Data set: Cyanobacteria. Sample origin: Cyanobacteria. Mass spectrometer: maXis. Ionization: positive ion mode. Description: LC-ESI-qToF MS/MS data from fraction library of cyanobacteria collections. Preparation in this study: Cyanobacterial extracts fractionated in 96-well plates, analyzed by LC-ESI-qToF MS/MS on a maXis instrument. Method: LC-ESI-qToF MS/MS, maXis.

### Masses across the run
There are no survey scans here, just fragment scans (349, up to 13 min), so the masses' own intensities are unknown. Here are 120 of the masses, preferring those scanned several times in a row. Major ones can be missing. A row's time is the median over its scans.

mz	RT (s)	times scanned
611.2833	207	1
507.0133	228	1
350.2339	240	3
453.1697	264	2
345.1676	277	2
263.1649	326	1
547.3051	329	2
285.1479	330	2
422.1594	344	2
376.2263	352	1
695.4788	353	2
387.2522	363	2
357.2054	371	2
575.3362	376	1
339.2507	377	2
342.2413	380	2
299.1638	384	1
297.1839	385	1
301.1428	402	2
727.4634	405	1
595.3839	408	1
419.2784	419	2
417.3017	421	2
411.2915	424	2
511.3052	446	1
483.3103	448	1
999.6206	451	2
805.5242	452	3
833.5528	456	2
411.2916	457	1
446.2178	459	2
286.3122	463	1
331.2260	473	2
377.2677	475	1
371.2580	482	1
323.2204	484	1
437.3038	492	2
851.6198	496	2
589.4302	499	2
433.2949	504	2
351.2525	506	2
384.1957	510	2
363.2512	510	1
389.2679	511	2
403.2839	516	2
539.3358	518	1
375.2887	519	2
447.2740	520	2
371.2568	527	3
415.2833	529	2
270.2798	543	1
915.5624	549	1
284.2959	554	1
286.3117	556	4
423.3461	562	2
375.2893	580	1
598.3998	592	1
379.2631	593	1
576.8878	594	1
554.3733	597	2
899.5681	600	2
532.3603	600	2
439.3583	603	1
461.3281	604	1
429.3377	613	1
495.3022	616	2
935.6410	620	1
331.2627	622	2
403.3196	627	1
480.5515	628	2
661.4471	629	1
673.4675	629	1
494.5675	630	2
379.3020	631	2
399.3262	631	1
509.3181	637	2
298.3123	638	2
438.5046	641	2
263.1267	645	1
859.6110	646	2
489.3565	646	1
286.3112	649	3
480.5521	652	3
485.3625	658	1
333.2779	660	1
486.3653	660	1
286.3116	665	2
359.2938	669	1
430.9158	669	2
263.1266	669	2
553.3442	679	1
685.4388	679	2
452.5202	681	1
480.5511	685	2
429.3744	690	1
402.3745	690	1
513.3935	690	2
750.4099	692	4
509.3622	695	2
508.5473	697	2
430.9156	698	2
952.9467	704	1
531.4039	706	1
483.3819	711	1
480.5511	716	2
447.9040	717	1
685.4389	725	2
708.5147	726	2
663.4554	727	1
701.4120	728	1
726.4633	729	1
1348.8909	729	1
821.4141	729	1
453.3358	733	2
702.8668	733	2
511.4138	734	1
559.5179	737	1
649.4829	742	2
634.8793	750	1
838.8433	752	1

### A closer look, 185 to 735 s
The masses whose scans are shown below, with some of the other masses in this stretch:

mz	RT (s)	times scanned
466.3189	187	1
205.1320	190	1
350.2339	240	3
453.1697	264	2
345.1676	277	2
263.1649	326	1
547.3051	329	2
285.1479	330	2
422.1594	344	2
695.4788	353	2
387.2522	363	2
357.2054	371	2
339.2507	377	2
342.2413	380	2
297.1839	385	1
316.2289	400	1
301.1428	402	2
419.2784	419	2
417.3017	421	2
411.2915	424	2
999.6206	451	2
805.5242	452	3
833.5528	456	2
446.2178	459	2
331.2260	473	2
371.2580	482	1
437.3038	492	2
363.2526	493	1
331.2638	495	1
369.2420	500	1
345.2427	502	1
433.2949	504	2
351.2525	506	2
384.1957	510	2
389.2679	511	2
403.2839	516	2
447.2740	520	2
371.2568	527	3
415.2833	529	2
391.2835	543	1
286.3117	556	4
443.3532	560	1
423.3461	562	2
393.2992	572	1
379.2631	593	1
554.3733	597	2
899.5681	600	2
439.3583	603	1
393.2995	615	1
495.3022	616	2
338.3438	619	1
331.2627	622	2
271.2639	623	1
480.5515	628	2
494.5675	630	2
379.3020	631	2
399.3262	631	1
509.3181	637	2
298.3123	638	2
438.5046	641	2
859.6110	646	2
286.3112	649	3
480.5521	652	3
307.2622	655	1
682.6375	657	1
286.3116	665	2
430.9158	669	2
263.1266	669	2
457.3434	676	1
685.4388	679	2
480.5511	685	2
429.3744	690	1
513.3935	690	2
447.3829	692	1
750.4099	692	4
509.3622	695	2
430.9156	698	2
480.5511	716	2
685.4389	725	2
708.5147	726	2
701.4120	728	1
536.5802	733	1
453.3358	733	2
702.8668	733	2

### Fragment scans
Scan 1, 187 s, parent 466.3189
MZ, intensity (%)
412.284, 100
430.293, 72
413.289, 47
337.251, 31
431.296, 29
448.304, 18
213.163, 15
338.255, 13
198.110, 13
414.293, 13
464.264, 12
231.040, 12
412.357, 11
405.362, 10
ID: Ion formula C26H44NO6+; adduct and structure open.
Peak assignments:
198.110 C10H16NO3+
213.163 C16H21+
337.251 C24H33O+
412.284 C26H38NO3+ (loss of 3 H2O)
430.293 C26H40NO4+ (loss of 2 H2O)
448.304 C26H42NO5+ (loss of H2O)

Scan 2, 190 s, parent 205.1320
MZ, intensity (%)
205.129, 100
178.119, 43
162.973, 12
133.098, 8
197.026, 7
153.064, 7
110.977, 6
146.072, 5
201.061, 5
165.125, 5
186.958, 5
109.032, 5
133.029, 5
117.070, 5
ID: Ion formula C10H18N2NaO+; adduct and structure open. A better scan would help confirm this.
Peak assignments:
117.070 C9H9+
165.125 C9H18NaO+ (loss of CN2)
178.119 C9H17NNaO+ (loss of HCN)
205.129 C10H18N2NaO+ (precursor)

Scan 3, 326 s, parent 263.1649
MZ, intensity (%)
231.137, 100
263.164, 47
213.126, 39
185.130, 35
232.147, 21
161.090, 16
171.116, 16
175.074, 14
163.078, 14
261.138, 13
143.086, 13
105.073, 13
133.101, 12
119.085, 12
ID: Ion formula C16H23O3+; adduct and structure open.
Peak assignments:
119.085 C9H11+
133.101 C10H13+
143.086 C11H11+
171.116 C13H15+ (loss of C3H8O3)
175.074 C11H11O2+ (loss of C5H12O)
185.130 C14H17+ (loss of C2H6O3)
213.126 C15H17O+
231.137 C15H19O2+ (loss of CH4O)
263.164 C16H23O3+ (precursor)
Chance of each structure for C16H24O4 [M+H-H2O]+:
0.20 C=C1C(=O)OC2C1CCC(C)(OC)C1CCC(C)(O)C21
0.80 not listed

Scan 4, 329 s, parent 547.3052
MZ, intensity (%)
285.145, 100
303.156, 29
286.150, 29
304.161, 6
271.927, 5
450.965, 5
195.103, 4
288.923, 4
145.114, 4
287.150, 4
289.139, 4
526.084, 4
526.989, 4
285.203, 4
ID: Ion formula C32H44NaO6+; adduct and structure open.
Peak assignments:
195.103 C11H15O3+

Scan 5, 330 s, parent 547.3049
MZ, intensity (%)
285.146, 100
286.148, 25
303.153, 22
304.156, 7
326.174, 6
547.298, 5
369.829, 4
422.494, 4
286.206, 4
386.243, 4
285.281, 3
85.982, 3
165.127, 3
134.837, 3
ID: Ion formula C32H44NaO6+; adduct and structure open.

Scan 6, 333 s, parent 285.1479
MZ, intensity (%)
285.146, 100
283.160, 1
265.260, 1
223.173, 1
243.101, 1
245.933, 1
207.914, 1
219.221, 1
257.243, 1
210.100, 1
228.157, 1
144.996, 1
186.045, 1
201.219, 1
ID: Ion formula probably C16H22NaO3+. Another ion of the same compound would help confirm this.

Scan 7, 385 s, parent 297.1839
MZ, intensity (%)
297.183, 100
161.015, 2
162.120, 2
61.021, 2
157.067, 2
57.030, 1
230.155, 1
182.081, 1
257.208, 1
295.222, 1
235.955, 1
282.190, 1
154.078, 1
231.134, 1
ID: Ion formula probably C18H26NaO2+. Another ion of the same compound would help confirm this.

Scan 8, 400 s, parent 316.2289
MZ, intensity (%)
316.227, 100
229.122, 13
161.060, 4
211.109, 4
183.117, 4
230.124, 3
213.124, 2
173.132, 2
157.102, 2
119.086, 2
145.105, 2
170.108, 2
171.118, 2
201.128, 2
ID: Ion formula probably C20H30NO2+.
Peak assignments:
119.086 C9H11+
157.102 C12H13+
161.060 C10H9O2+
171.118 C13H15+
173.132 C13H17+
183.117 C14H15+
201.128 C14H17O+
229.122 C15H17O2+ (loss of C5H13N)
316.227 C20H30NO2+ (precursor)

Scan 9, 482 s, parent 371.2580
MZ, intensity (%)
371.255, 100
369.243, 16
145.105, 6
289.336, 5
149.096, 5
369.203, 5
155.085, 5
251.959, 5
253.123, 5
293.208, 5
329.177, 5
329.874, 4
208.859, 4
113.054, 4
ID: Ion formula probably C24H35O3+. A better scan would help confirm this.

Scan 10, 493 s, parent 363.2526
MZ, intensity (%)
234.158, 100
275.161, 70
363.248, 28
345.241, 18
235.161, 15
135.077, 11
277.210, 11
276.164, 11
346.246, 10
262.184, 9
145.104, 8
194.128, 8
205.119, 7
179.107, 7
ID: Likely formula C20H36O4 ([M+Na]+, ion C20H36NaO4+).
Peak assignments:
135.077 C7H12NaO+
179.107 C11H15O2+
205.119 C11H18NaO2+
275.161 C15H24NaO3+ (loss of C5H12O)
345.241 C20H34NaO3+ (loss of H2O)
363.248 C20H36NaO4+ (precursor)

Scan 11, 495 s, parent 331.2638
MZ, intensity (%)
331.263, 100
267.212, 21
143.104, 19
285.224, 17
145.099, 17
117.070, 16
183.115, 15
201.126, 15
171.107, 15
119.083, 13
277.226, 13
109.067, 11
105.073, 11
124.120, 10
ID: Ion formula probably C22H35O2+.

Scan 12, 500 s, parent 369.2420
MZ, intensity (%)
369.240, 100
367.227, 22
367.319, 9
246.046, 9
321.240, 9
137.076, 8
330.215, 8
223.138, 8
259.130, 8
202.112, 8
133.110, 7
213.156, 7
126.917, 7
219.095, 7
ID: Ion formula probably C24H33O3+. Another ion of the same compound would help confirm this.

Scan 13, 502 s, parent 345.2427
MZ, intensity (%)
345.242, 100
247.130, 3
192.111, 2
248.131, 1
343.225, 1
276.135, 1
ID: Ion formula probably C22H33O3+.

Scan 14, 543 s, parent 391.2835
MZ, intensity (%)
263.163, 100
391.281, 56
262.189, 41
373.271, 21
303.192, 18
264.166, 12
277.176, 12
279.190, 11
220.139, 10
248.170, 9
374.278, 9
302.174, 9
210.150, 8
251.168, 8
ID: Ion formula probably C24H39O4+.
Peak assignments:
263.163 C16H23O3+
303.192 C19H27O3+ (loss of C5H12O)
373.271 C24H37O3+ (loss of H2O)
391.281 C24H39O4+ (precursor)
Chance of each structure for C24H38O4 [M+H]+:
0.38 CCC1CC(CC)C2C3CC(C(C(=O)OC)C3C(=O)OC3(CC)CCCC3)C12
0.62 not listed

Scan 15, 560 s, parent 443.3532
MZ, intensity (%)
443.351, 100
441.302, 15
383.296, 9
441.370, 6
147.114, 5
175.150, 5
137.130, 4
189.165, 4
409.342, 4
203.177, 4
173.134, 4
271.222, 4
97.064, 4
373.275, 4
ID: Ion formula probably C29H47O3+. A better scan would help confirm this.

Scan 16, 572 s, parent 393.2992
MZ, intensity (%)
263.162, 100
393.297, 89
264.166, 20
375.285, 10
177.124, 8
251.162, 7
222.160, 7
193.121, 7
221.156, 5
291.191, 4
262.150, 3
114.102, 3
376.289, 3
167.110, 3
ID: Ion formula probably C24H41O4+.
Peak assignments:
193.121 C12H17O2+
221.156 C14H21O2+
251.162 C15H23O3+
263.162 C16H23O3+
375.285 C24H39O3+ (loss of H2O)
393.297 C24H41O4+ (precursor)

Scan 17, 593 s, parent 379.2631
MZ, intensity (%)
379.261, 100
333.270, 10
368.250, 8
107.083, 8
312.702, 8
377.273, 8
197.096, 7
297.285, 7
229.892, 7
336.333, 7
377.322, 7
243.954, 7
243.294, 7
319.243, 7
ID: Ion formula probably C24H36NaO2+. Another ion of the same compound would help confirm this.

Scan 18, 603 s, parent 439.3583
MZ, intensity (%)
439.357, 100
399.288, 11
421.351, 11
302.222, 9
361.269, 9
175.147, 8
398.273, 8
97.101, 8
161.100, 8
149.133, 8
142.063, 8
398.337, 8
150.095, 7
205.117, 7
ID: Ion formula probably C30H47O2+.

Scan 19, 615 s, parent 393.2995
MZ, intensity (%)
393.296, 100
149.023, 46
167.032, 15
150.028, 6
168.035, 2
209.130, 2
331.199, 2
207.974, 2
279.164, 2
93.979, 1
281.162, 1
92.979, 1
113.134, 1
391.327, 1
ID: Likely formula C22H42O4 ([M+Na]+, ion C22H42NaO4+).

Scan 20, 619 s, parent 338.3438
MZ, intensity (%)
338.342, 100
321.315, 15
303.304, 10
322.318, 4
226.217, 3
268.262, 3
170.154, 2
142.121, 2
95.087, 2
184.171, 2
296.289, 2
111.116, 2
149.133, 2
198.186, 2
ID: Lipid FA 22:1 amide (C22H43NO, [M+H]+); chains and positions are not fixed.
Peak assignments:
95.087 C7H11+
111.116 C8H15+
142.121 C8H16NO+
149.133 C11H17+
170.154 C10H20NO+
184.171 C11H22NO+
198.186 C12H24NO+
226.217 C14H28NO+
268.262 C17H34NO+ (loss of C5H10)
303.304 C22H39+ (loss of H2O + NH3)
321.315 C22H41O+ (loss of NH3)
338.342 C22H44NO+ (precursor)

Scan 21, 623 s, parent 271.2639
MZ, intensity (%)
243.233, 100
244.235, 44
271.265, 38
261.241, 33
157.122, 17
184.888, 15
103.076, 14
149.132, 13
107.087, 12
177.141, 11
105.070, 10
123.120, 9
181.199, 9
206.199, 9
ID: Ion formula probably C17H35O2+. Likely class: Fatty Acyls.
Peak assignments:
103.076 C5H11O2+
107.087 C8H11+
149.132 C11H17+
157.122 C9H17O2+
243.233 C15H31O2+ (loss of C2H4)
271.265 C17H35O2+ (precursor)
Chance of each structure for C17H34O2 [M+H]+:
0.38 Ethyl pentadecanoate, CCCCCCCCCCCCCCC(=O)OCC
0.62 not listed

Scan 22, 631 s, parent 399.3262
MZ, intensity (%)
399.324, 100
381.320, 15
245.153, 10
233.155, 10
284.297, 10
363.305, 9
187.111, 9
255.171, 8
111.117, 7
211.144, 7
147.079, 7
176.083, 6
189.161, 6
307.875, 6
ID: Ion formula probably C27H43O2+.

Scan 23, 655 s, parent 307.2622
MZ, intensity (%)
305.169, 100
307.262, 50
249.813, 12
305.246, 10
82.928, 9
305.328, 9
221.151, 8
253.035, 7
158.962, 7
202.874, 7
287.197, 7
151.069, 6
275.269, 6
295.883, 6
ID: Ion formula probably C18H36NaO2+. Another ion of the same compound would help confirm this.

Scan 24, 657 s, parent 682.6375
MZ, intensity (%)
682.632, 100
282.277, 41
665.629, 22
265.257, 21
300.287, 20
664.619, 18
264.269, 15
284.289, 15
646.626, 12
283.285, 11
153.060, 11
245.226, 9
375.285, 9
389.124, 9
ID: Likely formula C42H83NO5 ([M+H]+, ion C42H84NO5+).

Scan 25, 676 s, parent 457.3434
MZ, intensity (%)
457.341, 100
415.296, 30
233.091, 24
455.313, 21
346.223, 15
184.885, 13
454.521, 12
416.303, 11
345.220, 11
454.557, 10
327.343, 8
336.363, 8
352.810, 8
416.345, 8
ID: Tentatively Tris(2-ethylhexyl)phosphate, CCCCC(CC)COP(=O)(OCC(CC)CCCC)OCC(CC)CCCC (C24H51O4P, [M+Na]+).

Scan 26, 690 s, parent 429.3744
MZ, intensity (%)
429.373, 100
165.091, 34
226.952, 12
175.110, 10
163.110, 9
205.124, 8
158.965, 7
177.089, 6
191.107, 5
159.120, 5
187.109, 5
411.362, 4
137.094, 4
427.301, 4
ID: Ion formula C29H49O2+; adduct and structure open.
Peak assignments:
137.094 C9H13O+
163.110 C11H15O+
165.091 C10H13O2+
175.110 C12H15O+
177.089 C11H13O2+
191.107 C12H15O2+
205.124 C13H17O2+
411.362 C29H47O+ (loss of H2O)
429.373 C29H49O2+ (precursor)

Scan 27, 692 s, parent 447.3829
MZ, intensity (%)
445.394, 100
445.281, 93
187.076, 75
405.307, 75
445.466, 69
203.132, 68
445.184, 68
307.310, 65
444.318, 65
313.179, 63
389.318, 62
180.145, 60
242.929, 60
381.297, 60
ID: Ion formula probably C29H51O3+. Another ion of the same compound would help confirm this. Much of the strong signal is not assigned to this ion.

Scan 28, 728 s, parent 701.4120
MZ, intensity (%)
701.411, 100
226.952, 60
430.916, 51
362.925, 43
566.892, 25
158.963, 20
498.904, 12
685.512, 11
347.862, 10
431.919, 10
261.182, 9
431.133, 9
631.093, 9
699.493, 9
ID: Ion formula probably C42H63KO4P+. Another ion of the same compound would help confirm this. Much of the strong signal is not assigned to this ion.

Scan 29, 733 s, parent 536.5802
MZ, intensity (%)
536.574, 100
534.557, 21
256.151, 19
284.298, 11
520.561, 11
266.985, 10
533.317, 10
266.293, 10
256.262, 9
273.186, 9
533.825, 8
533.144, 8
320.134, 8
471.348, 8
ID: Ion formula probably C36H74NO+. A better scan would help confirm this.

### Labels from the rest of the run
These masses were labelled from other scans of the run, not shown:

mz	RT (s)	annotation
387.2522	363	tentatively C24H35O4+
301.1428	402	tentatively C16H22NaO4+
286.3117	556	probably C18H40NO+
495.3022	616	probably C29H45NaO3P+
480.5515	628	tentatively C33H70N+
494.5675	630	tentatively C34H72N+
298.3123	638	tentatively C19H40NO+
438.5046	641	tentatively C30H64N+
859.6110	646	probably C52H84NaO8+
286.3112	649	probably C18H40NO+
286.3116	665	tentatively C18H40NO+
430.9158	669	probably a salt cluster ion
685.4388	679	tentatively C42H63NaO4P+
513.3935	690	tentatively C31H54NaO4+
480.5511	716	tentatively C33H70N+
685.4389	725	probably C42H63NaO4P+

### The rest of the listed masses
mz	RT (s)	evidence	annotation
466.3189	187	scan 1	C26H44NO6+
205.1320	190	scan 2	probably C10H18N2NaO+
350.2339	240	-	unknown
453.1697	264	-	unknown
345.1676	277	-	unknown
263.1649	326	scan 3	C16H23O3+
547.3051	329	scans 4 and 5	C32H44NaO6+
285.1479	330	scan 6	tentatively C16H22NaO3+
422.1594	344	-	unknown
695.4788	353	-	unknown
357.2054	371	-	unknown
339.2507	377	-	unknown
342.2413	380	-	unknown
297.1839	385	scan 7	tentatively C18H26NaO2+
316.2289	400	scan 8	tentatively C20H30NO2+
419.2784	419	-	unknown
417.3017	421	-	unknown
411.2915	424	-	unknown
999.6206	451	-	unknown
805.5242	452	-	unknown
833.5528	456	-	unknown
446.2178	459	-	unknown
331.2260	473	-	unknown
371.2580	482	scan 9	tentatively C24H35O3+
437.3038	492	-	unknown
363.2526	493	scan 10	probably C20H36O4 [M+Na]+
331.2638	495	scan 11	tentatively C22H35O2+
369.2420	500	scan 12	tentatively C24H33O3+
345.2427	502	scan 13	tentatively C22H33O3+
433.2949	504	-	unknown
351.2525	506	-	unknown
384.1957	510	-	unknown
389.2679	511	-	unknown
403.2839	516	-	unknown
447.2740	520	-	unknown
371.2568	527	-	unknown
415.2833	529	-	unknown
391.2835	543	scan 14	tentatively C24H39O4+
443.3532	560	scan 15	tentatively C29H47O3+
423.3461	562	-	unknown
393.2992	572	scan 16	tentatively C24H41O4+
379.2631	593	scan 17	tentatively C24H36NaO2+
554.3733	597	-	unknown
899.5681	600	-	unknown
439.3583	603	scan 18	tentatively C30H47O2+
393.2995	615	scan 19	probably C22H42O4 [M+Na]+
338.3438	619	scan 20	FA 22:1 amide, C22H43NO [M+H]+, usually a lab contaminant
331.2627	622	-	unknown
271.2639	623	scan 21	tentatively C17H35O2+
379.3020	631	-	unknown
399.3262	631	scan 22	tentatively C27H43O2+
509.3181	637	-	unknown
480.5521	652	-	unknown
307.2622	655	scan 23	tentatively C18H36NaO2+
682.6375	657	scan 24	probably C42H83NO5 [M+H]+
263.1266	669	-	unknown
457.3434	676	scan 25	tentatively Tris(2-ethylhexyl)phosphate, C24H51O4P [M+Na]+, usually a lab contaminant
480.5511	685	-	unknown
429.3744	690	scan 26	C29H49O2+
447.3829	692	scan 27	tentatively C29H51O3+ (the spectrum may be mixed)
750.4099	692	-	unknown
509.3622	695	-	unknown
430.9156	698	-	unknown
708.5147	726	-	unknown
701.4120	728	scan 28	tentatively C42H63KO4P+ (the spectrum may be mixed)
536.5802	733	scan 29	tentatively C36H74NO+
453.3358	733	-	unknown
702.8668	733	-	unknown